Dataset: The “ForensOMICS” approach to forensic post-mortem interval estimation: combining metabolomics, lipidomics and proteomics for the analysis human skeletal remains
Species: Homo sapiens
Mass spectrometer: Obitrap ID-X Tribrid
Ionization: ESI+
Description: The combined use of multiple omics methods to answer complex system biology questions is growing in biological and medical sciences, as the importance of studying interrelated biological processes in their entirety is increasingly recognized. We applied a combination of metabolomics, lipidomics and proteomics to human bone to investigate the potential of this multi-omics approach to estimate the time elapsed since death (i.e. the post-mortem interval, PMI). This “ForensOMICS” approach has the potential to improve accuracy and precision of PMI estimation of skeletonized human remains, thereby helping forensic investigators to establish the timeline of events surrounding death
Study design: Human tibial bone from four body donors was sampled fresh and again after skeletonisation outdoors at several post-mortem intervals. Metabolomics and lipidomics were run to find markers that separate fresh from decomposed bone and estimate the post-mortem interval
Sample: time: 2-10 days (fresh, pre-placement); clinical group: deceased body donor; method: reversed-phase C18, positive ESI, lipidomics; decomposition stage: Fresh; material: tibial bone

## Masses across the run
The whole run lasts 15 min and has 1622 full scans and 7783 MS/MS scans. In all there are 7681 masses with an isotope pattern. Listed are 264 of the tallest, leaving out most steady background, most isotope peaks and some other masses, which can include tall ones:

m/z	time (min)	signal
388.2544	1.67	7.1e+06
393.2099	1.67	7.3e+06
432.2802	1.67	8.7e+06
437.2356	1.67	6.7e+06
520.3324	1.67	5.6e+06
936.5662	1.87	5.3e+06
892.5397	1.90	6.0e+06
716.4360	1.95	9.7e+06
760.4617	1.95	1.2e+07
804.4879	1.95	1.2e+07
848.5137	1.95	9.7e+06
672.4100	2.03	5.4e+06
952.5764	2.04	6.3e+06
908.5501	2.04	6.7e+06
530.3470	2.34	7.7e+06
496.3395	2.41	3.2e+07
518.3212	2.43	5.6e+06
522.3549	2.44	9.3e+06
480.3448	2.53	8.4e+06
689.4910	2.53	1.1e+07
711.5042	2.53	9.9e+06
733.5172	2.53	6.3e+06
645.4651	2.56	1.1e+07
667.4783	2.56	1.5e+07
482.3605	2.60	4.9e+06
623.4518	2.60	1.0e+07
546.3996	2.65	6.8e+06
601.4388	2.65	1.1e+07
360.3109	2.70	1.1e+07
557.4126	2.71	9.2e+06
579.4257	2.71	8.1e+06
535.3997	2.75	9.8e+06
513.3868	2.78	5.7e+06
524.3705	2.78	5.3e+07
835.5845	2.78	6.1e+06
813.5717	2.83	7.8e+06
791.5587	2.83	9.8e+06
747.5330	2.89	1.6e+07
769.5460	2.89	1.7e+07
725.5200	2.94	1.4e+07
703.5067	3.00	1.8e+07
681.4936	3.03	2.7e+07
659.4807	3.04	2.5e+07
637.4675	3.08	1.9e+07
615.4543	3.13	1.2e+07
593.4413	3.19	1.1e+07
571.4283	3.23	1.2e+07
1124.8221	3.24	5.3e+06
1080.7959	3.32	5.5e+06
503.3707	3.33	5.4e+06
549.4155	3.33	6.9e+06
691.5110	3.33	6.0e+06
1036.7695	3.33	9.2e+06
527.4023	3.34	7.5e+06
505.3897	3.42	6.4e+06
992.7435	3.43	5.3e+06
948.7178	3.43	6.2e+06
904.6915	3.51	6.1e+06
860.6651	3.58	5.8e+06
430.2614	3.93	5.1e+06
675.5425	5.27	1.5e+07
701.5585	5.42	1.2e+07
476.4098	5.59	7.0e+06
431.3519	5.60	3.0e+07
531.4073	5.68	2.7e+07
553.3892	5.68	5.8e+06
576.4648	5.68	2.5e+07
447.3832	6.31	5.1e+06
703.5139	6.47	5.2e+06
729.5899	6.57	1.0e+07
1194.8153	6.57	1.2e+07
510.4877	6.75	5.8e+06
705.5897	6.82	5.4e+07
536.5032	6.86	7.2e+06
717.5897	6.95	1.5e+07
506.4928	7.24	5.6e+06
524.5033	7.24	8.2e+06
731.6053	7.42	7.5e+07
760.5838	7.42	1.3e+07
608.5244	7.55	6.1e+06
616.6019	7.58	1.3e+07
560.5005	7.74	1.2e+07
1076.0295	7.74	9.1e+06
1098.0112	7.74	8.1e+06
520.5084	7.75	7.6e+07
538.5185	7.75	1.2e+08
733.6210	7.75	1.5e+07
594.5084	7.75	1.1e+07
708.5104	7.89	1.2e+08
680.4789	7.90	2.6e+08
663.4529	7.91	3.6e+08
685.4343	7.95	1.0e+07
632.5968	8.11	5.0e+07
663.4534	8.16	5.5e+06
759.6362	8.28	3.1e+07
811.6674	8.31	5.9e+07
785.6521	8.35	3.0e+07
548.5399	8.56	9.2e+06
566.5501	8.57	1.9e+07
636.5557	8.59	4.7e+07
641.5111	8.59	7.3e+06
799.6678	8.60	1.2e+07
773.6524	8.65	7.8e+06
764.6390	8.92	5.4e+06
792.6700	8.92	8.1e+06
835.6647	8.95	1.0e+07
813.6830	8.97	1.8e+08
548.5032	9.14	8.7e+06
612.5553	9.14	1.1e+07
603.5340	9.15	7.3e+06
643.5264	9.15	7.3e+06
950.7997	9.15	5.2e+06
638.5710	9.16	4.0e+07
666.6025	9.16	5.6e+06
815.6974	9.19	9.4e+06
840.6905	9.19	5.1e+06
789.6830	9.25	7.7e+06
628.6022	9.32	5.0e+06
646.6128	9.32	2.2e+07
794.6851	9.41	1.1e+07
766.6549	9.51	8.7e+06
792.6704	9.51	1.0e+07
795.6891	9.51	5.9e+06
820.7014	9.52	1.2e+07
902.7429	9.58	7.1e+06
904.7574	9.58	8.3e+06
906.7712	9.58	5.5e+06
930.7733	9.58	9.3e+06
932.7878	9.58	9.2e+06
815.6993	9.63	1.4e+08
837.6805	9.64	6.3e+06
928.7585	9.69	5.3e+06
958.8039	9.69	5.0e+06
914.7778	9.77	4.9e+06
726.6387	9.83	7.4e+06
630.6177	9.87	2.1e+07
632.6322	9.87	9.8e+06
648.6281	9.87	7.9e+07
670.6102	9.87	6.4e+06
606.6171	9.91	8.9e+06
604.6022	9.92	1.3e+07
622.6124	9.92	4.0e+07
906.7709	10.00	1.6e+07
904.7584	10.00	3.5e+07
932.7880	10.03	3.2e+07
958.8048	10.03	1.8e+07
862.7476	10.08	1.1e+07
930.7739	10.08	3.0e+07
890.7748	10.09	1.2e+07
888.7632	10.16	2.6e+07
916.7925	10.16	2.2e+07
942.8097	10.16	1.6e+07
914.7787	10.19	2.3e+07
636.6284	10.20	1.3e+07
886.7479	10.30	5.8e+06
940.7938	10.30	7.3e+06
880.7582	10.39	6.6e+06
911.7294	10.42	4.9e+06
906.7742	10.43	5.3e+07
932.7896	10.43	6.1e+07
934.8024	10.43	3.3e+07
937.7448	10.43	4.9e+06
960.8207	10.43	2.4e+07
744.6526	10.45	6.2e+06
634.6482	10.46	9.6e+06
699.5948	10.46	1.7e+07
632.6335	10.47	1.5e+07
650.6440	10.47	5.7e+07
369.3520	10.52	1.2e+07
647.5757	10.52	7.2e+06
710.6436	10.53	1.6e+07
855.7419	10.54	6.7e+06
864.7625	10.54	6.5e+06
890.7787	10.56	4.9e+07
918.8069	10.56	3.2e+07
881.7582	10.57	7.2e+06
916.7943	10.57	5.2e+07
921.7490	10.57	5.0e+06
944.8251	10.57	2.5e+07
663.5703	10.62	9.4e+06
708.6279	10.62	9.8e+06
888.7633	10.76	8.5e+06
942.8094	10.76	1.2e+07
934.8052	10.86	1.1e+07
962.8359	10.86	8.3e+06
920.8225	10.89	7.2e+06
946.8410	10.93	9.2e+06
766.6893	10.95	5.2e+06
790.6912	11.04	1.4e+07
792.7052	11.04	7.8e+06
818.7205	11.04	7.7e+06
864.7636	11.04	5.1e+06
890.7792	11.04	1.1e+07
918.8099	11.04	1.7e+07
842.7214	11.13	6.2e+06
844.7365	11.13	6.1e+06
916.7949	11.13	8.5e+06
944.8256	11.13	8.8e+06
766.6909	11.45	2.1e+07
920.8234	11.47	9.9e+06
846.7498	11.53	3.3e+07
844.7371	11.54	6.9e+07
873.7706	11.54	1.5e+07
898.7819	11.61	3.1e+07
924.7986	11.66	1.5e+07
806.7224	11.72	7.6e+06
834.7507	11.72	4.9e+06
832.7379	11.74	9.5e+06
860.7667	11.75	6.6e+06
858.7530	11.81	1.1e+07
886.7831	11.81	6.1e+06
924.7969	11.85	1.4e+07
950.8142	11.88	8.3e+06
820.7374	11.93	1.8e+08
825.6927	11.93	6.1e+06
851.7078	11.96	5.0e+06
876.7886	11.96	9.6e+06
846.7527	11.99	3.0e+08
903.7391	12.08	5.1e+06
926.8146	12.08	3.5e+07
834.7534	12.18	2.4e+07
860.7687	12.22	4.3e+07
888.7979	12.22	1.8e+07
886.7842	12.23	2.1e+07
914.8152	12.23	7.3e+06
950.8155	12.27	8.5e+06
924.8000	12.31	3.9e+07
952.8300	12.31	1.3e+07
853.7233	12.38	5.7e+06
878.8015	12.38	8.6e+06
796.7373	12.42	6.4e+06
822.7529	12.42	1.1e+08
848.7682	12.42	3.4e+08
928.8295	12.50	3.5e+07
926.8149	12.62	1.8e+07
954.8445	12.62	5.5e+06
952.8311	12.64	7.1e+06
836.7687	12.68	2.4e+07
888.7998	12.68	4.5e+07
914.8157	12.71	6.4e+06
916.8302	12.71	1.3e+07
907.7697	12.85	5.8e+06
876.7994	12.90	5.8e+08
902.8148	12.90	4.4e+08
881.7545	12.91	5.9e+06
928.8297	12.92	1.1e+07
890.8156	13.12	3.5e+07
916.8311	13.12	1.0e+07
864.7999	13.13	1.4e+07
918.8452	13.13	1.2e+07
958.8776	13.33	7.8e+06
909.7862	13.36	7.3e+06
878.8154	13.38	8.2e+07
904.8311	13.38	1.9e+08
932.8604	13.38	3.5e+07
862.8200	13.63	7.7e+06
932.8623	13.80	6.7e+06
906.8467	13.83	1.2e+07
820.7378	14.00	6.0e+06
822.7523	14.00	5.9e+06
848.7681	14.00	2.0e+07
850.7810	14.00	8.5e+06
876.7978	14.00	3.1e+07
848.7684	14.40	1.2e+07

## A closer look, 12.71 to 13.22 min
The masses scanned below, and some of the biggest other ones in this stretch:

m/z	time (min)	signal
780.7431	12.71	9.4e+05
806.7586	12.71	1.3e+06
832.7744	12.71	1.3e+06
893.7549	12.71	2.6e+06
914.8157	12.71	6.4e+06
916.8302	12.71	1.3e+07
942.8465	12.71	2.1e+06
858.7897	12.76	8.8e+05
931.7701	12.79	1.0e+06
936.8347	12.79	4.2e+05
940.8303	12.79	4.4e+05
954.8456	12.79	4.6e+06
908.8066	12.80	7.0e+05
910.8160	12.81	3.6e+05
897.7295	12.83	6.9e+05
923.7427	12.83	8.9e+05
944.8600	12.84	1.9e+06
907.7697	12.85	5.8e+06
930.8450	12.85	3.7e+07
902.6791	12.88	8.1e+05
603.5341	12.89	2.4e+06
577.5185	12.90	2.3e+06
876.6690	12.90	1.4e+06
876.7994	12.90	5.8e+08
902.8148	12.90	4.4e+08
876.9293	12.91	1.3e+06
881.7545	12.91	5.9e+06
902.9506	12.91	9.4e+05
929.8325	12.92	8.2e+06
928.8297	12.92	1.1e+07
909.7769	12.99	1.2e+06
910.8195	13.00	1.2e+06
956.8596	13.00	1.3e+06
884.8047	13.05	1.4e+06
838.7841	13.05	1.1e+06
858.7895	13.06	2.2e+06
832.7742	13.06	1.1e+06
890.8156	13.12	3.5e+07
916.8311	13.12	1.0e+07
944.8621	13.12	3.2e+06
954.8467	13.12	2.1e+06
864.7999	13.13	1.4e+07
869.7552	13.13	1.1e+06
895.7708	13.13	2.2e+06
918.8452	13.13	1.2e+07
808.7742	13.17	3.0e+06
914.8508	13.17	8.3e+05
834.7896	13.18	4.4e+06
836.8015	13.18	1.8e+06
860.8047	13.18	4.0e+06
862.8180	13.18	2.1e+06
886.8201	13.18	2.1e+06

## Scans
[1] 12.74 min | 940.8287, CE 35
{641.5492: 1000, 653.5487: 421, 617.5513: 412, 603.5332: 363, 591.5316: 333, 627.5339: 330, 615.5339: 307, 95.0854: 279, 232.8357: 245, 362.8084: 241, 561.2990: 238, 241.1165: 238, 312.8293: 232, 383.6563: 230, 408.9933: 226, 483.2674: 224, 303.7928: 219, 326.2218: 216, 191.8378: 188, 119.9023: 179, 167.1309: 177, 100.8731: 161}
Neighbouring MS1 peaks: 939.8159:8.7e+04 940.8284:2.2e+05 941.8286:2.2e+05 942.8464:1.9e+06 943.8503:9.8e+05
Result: Likely formula C60H106O6 ([M+NH4]+, ion C60H110NO6+). Estimated probability 1.00.
Peak assignments:
m/z 95.0854 C7H11+
m/z 326.2218 C22H30O2+•
m/z 591.5316 C38H71O4+
m/z 603.5332 C39H71O4+
m/z 615.5339 C40H71O4+
m/z 627.5339 C41H71O4+
m/z 641.5492 C42H73O4+
m/z 653.5487 C43H73O4+

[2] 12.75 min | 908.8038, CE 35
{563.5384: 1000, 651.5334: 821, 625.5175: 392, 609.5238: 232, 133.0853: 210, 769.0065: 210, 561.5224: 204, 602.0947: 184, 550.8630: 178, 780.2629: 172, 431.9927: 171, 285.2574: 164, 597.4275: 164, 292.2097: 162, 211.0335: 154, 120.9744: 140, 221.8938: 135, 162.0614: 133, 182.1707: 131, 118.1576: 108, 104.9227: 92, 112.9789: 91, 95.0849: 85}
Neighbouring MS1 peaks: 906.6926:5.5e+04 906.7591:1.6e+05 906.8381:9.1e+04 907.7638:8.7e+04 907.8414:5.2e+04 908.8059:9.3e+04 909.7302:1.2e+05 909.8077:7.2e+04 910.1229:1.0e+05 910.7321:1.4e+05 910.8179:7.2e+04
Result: Best ion formula, uncertain: C59H106NO5+.
Peak assignments:
m/z 95.0849 C7H11+
m/z 285.2574 C21H33+
m/z 561.5224 C37H69O3+
m/z 563.5384 C37H71O3+
m/z 609.5238 C41H69O3+
m/z 625.5175 C41H69O4+
m/z 651.5334 C43H71O4+

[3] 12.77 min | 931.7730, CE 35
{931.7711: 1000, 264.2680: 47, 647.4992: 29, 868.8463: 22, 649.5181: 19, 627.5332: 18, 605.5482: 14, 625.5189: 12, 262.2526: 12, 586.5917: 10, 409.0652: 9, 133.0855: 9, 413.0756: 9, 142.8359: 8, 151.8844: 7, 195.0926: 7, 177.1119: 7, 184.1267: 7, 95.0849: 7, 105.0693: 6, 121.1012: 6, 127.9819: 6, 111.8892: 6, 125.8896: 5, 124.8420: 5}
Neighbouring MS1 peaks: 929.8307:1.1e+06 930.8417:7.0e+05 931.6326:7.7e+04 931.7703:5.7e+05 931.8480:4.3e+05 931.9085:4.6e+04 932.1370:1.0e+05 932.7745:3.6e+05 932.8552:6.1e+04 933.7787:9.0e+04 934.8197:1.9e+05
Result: The ion is C59H104NaO6+. This ion alone may not settle the call. The spectrum may be mixed.

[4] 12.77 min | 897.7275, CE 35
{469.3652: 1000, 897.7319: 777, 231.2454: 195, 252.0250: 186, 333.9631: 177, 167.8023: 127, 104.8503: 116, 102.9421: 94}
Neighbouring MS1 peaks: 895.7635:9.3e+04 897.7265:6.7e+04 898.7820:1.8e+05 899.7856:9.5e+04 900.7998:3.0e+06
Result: Best ion formula, uncertain: C55H102KO6+.

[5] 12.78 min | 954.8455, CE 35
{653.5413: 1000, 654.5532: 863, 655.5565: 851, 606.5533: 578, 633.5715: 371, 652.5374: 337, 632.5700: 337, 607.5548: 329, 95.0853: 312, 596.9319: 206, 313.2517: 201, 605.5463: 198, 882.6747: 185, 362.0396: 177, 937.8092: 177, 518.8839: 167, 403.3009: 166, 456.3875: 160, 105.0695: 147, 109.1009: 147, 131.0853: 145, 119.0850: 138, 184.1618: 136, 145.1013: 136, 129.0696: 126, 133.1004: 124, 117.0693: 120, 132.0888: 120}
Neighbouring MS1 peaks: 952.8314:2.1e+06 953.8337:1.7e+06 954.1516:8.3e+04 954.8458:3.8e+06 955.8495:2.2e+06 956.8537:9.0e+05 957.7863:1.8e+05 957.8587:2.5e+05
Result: The ion is C61H112NO6+.

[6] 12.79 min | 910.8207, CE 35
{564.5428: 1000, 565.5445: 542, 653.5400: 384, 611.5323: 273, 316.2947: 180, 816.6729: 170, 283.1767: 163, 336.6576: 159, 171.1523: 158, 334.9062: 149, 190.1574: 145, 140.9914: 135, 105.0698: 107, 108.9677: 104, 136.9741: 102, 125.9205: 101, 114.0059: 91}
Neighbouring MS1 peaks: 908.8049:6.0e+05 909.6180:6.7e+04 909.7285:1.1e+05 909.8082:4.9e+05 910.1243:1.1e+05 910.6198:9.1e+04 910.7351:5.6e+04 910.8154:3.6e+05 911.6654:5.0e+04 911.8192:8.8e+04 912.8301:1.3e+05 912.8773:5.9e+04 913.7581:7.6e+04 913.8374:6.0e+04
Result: The ion is C59H108NO5+. A better scan would help confirm this.

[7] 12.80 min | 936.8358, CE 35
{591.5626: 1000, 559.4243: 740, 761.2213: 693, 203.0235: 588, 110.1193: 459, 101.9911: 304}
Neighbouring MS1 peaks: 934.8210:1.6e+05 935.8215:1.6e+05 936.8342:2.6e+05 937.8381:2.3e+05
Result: Best ion formula, uncertain: C61H110NO5+. A better scan would help confirm this. Some main peaks are unassigned, so the spectrum may be mixed.

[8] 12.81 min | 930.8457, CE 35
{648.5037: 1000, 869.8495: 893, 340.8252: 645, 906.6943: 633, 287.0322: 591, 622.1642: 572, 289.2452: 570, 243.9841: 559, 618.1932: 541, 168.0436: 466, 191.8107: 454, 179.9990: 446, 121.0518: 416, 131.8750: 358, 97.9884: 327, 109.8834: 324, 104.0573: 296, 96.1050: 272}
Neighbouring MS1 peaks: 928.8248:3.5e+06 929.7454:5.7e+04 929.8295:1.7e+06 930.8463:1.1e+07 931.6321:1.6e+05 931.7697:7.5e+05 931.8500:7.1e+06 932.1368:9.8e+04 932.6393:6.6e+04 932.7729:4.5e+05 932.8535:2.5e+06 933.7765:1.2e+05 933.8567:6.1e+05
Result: Best ion formula, uncertain: C59H112NO6+. Some main peaks are unassigned, so the spectrum may be mixed.

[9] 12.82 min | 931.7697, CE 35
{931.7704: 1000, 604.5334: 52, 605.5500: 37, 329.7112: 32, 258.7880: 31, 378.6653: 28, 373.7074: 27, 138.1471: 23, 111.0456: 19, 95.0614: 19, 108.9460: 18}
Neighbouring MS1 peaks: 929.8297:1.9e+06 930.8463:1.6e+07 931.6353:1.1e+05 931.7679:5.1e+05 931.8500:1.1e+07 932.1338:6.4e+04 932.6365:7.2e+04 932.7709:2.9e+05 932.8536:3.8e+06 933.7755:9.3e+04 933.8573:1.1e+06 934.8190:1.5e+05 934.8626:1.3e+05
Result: The ion is C59H104NaO6+. A better scan would help confirm this. The spectrum may be mixed.

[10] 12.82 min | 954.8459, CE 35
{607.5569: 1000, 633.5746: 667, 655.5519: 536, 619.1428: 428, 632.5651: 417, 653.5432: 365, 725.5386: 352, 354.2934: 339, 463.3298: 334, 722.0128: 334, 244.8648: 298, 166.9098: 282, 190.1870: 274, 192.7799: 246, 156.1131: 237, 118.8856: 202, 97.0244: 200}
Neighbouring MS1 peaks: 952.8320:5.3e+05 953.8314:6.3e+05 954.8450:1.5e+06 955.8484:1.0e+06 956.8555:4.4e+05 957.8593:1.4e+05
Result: Best ion formula, uncertain: C61H112NO6+.

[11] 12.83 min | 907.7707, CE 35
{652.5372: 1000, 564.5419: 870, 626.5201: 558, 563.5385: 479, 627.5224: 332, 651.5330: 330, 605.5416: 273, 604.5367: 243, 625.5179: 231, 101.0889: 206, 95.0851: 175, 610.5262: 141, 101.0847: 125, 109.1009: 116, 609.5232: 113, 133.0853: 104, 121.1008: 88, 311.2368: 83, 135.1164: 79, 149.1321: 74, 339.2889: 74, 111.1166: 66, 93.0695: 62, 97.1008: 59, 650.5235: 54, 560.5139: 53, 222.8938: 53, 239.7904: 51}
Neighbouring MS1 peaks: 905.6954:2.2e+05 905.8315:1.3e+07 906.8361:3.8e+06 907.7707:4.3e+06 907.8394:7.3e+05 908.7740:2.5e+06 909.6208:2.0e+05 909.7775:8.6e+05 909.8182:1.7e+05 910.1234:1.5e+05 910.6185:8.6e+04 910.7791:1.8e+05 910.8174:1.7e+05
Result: Best ion formula, uncertain: C57H104NaO6+.
Peak assignments:
m/z 93.0695 C7H9+
m/z 95.0851 C7H11+
m/z 97.1008 C7H13+
m/z 109.1009 C8H13+
m/z 111.1166 C8H15+
m/z 121.1008 C9H13+
m/z 135.1164 C10H15+
m/z 149.1321 C11H17+
m/z 311.2368 C22H31O+
m/z 339.2889 C21H39O3+
m/z 563.5385 C37H71O3+
m/z 609.5232 C41H69O3+
m/z 610.5262 C39H71NaO3+•
m/z 625.5179 C41H69O4+
m/z 626.5201 C39H71NaO4+•
m/z 652.5372 C41H73NaO4+•

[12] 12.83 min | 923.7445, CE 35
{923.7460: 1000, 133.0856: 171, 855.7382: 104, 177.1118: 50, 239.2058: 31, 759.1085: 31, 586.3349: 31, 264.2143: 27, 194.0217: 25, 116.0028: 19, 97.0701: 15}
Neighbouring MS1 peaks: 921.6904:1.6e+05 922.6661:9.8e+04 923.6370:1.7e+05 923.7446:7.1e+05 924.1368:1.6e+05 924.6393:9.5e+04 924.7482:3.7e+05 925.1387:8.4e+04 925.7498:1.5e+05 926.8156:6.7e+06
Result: Appears at about the same time as scan 11, and the two masses fit one molecule, C57H104O6, as [M+Na]+ there and [M+K]+ here. That would make the ion C57H104KO6+.
Peak assignments:
m/z 116.0028 C6H5K+•
m/z 855.7382 C55H99O6+
m/z 923.7460 C57H104KO6+ precursor

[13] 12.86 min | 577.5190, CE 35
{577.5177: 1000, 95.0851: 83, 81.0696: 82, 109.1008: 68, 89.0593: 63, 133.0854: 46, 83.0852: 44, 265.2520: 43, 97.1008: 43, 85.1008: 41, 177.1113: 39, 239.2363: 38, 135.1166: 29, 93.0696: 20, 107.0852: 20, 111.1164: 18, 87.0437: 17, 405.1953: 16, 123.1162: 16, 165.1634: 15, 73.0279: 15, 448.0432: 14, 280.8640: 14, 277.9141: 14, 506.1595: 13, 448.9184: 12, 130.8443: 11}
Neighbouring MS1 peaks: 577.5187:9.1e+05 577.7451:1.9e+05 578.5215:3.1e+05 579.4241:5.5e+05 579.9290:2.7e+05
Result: Likely formula C37H70O5 ([M+H-H2O]+, ion C37H69O4+). Estimated probability 0.72.
Peak assignments:
m/z 73.0279 C3H5O2+
m/z 81.0696 C6H9+
m/z 83.0852 C6H11+
m/z 85.1008 C6H13+
m/z 87.0437 C4H7O2+
m/z 93.0696 C7H9+
m/z 95.0851 C7H11+
m/z 97.1008 C7H13+
m/z 107.0852 C8H11+
m/z 109.1008 C8H13+
m/z 111.1164 C8H15+
m/z 123.1162 C9H15+
m/z 135.1166 C10H15+
m/z 165.1634 C12H21+
m/z 239.2363 C16H31O+
m/z 265.2520 C18H33O+
m/z 577.5177 C37H69O4+ precursor

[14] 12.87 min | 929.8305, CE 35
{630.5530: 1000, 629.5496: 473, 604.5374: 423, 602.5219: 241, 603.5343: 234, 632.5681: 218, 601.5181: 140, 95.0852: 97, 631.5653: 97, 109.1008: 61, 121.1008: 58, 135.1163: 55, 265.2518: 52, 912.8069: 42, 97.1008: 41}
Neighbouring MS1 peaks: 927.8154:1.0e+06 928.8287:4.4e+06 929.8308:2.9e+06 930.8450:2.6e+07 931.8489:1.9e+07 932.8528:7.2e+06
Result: Best ion formula, uncertain: C58H109N2O6+. This ion alone may not settle the call. Estimated probability 0.72.
Peak assignments:
m/z 95.0852 C7H11+
m/z 97.1008 C7H13+
m/z 109.1008 C8H13+
m/z 121.1008 C9H13+
m/z 135.1163 C10H15+
m/z 265.2518 C18H33O+
m/z 601.5181 C39H69O4+
m/z 603.5343 C39H71O4+
m/z 629.5496 C41H73O4+
m/z 631.5653 C41H75O4+

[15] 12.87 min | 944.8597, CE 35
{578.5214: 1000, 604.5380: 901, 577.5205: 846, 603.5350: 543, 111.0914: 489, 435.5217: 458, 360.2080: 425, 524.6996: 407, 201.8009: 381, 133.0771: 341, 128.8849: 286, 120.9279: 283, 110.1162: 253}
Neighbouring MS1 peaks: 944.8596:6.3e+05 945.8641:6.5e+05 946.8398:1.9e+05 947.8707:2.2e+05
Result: The ion is C60H114NO6+.

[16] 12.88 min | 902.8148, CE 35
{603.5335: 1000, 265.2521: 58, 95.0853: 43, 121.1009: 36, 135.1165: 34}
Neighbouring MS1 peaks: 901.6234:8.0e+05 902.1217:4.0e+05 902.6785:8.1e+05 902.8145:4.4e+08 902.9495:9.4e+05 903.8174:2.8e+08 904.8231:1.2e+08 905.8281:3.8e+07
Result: Comes out with scan 11, and the two masses fit one molecule, C57H104O6, as [M+Na]+ there and [M+NH4]+ here. Level 3: TG 54:3 | C57H104O6 | [M+NH4]+.
Peak assignments:
m/z 95.0853 C7H11+
m/z 265.2521 C18H33O+
m/z 603.5335 C39H71O4+

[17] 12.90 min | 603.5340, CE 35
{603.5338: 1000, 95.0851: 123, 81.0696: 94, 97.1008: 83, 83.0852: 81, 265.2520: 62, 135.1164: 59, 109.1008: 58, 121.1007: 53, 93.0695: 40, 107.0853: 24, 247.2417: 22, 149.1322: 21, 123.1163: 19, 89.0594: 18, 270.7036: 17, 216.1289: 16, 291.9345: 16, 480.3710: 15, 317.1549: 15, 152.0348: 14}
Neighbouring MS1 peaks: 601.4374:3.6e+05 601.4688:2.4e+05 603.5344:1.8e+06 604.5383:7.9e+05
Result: Elutes with scan 16, which has this ion among its fragments, so it may be a piece formed before the scan. Without that clue: The ion is C39H71O4+. Estimated probability 1.00. Class: Glycerolipids.
Peak assignments:
m/z 81.0696 C6H9+
m/z 83.0852 C6H11+
m/z 93.0695 C7H9+
m/z 95.0851 C7H11+
m/z 97.1008 C7H13+
m/z 107.0853 C8H11+
m/z 109.1008 C8H13+
m/z 121.1007 C9H13+
m/z 123.1163 C9H15+
m/z 135.1164 C10H15+
m/z 149.1322 C11H17+
m/z 247.2417 C18H31+
m/z 265.2520 C18H33O+
m/z 603.5338 C39H71O4+ precursor

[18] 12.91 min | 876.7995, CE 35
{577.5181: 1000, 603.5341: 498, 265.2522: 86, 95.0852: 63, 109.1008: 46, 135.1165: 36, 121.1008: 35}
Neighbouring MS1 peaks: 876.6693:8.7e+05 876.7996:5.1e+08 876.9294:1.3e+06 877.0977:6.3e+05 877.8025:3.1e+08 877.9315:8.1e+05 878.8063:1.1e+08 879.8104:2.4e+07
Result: Lipid: TG 52:2 (C55H102O6, [M+NH4]+).
Peak assignments:
m/z 95.0852 C7H11+
m/z 109.1008 C8H13+
m/z 265.2522 C18H33O+
m/z 577.5181 C37H69O4+
m/z 603.5341 C39H71O4+

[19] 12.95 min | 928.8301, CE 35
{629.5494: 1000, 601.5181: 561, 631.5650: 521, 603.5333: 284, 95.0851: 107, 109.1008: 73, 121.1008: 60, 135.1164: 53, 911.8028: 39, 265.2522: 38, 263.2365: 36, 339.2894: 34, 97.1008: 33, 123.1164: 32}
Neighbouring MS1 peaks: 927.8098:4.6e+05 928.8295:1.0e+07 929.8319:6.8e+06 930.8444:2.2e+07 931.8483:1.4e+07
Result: Level 3: TG 56:4 | C59H106O6 | [M+NH4]+.
Peak assignments:
m/z 95.0851 C7H11+
m/z 109.1008 C8H13+
m/z 121.1008 C9H13+
m/z 135.1164 C10H15+
m/z 601.5181 C39H69O4+
m/z 603.5333 C39H71O4+
m/z 629.5494 C41H73O4+
m/z 631.5650 C41H75O4+

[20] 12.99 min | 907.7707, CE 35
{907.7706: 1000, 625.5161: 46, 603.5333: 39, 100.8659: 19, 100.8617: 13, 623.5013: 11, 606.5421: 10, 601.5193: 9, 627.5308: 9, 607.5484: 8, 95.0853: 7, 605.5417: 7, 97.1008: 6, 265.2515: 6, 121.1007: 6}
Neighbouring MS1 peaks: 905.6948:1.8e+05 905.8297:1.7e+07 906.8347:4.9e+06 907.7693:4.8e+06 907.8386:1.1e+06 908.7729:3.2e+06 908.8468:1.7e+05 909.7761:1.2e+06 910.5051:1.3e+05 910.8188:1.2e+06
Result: Best ion formula, uncertain: C57H104NaO6+.
Peak assignments:
m/z 95.0853 C7H11+
m/z 97.1008 C7H13+
m/z 121.1007 C9H13+
m/z 265.2515 C18H33O+
m/z 601.5193 C39H69O4+
m/z 603.5333 C39H71O4+
m/z 623.5013 C39H68NaO4+
m/z 907.7706 C57H104NaO6+ precursor

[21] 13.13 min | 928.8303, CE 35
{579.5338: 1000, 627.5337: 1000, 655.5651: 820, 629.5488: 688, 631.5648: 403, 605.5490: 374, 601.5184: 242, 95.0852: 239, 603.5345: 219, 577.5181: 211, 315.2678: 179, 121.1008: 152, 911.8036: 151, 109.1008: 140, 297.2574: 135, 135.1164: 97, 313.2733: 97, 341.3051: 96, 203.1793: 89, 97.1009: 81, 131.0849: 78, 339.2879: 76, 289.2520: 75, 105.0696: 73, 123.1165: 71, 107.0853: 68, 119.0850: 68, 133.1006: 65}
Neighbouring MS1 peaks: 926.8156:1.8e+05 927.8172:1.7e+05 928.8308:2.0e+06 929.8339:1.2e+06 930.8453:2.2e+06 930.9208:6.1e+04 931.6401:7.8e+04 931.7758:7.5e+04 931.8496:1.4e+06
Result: [M+NH4]+ of TG 56:4, C59H106O6 (rule-based lipid annotation).
Peak assignments:
m/z 95.0852 C7H11+
m/z 97.1009 C7H13+
m/z 105.0696 C8H9+
m/z 107.0853 C8H11+
m/z 109.1008 C8H13+
m/z 119.0850 C9H11+
m/z 121.1008 C9H13+
m/z 123.1165 C9H15+
m/z 131.0849 C10H11+
m/z 135.1164 C10H15+
m/z 203.1793 C15H23+
m/z 289.2520 C20H33O+
m/z 297.2574 C22H33+
m/z 313.2733 C19H37O3+
m/z 315.2678 C22H35O+
m/z 339.2879 C21H39O3+
m/z 341.3051 C21H41O3+
m/z 577.5181 C37H69O4+
m/z 579.5338 C37H71O4+
m/z 601.5184 C39H69O4+
m/z 603.5345 C39H71O4+
m/z 605.5490 C39H73O4+
m/z 627.5337 C41H71O4+
m/z 629.5488 C41H73O4+
m/z 631.5648 C41H75O4+
m/z 655.5651 C43H75O4+
m/z 911.8036 C59H107O6+

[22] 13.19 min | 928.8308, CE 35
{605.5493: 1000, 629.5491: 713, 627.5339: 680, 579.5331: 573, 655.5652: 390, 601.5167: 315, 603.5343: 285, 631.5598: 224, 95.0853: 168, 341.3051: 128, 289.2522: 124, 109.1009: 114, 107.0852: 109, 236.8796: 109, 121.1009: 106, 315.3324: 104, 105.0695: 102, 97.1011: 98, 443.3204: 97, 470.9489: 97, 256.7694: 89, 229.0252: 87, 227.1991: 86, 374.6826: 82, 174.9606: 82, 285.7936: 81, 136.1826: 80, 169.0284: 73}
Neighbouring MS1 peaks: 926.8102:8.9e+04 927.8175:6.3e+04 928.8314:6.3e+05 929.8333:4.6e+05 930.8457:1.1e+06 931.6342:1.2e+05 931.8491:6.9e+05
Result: Level 3: TG 56:4 | C59H106O6 | [M+NH4]+.
Peak assignments:
m/z 95.0853 C7H11+
m/z 97.1011 C7H13+
m/z 105.0695 C8H9+
m/z 107.0852 C8H11+
m/z 109.1009 C8H13+
m/z 121.1009 C9H13+
m/z 227.1991 C14H27O2+
m/z 289.2522 C20H33O+
m/z 341.3051 C21H41O3+
m/z 579.5331 C37H71O4+
m/z 601.5167 C39H69O4+
m/z 603.5343 C39H71O4+
m/z 605.5493 C39H73O4+
m/z 627.5339 C41H71O4+
m/z 629.5491 C41H73O4+
m/z 655.5652 C43H75O4+

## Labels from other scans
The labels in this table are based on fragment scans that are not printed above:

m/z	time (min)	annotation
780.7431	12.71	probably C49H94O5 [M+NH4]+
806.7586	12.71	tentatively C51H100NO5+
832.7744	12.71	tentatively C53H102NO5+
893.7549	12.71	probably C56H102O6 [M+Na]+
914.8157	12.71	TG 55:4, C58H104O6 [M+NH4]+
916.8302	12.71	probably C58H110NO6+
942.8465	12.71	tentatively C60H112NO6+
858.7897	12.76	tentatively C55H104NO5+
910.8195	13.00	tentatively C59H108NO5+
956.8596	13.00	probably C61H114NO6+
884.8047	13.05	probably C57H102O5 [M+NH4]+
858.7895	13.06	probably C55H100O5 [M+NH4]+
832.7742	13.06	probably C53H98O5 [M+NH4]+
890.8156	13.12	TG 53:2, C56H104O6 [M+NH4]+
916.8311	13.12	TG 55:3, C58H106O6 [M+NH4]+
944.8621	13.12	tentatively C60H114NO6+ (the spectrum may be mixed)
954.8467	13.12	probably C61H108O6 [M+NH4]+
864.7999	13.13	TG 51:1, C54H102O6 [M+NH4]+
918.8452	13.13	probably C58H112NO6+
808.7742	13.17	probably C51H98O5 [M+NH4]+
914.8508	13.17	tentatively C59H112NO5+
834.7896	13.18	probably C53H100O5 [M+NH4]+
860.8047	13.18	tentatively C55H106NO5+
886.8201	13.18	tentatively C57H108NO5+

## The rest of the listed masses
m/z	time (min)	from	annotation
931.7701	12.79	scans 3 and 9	probably C59H104NaO6+ (the spectrum may be mixed)
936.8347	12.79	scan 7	tentatively C61H110NO5+ (the spectrum may be mixed)
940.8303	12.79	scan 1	probably C60H106O6 [M+NH4]+
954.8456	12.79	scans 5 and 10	probably C61H112NO6+
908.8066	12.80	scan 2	tentatively C59H106NO5+
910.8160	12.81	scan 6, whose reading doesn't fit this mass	no label
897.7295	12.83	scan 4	tentatively C55H102KO6+
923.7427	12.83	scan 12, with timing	probably [M+K]+ of the molecule that gives 907.7697 (tentatively C57H104O6)
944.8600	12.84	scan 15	probably C60H114NO6+
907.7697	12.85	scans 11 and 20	tentatively C57H104NaO6+, which with 902.8148 and 923.7427 fits [M+Na]+ of C57H104O6
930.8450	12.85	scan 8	tentatively C59H112NO6+ (the spectrum may be mixed)
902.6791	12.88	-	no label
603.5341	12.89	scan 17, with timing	C39H71O4+, probably an in-source fragment of the molecule that gives 876.7994 (TG 52:2)
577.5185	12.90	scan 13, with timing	C37H69O4+, probably an in-source fragment of the molecule that gives 876.7994 (TG 52:2)
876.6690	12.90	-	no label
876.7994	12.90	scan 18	TG 52:2, C55H102O6 [M+NH4]+
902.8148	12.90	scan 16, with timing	probably [M+NH4]+ of the molecule that gives 907.7697 (tentatively C57H104O6)
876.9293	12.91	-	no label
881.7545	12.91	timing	probably [M+Na]+ of the molecule that gives 876.7994 (TG 52:2)
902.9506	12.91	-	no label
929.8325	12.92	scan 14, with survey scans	probably an isotope peak of 928.8297, and not the ion that its scan alone suggests
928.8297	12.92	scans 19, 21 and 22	TG 56:4, C59H106O6 [M+NH4]+
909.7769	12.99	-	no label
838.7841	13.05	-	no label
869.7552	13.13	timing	probably [M+Na]+ of the molecule that gives 864.7999 (TG 51:1)
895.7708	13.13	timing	probably [M+Na]+ of the molecule that gives 890.8156 (TG 53:2)
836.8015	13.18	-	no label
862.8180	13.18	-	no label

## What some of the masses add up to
- At 12.85 min, 3 masses probably come from one molecule, C57H104O6: 907.7697 [M+Na]+, 902.8148 [M+NH4]+ and 923.7427 [M+K]+.
- At 12.90 min, 4 masses probably come from one molecule, TG 52:2 (C55H102O6): 876.7994 [M+NH4]+, 881.7545 [M+Na]+, 577.5185 fragment and 603.5341 fragment.
- At 13.12 min, 2 masses probably come from one molecule, TG 53:2 (C56H104O6): 890.8156 [M+NH4]+ and 895.7708 [M+Na]+.
- At 13.13 min, 2 masses probably come from one molecule, TG 51:1 (C54H102O6): 864.7999 [M+NH4]+ and 869.7552 [M+Na]+.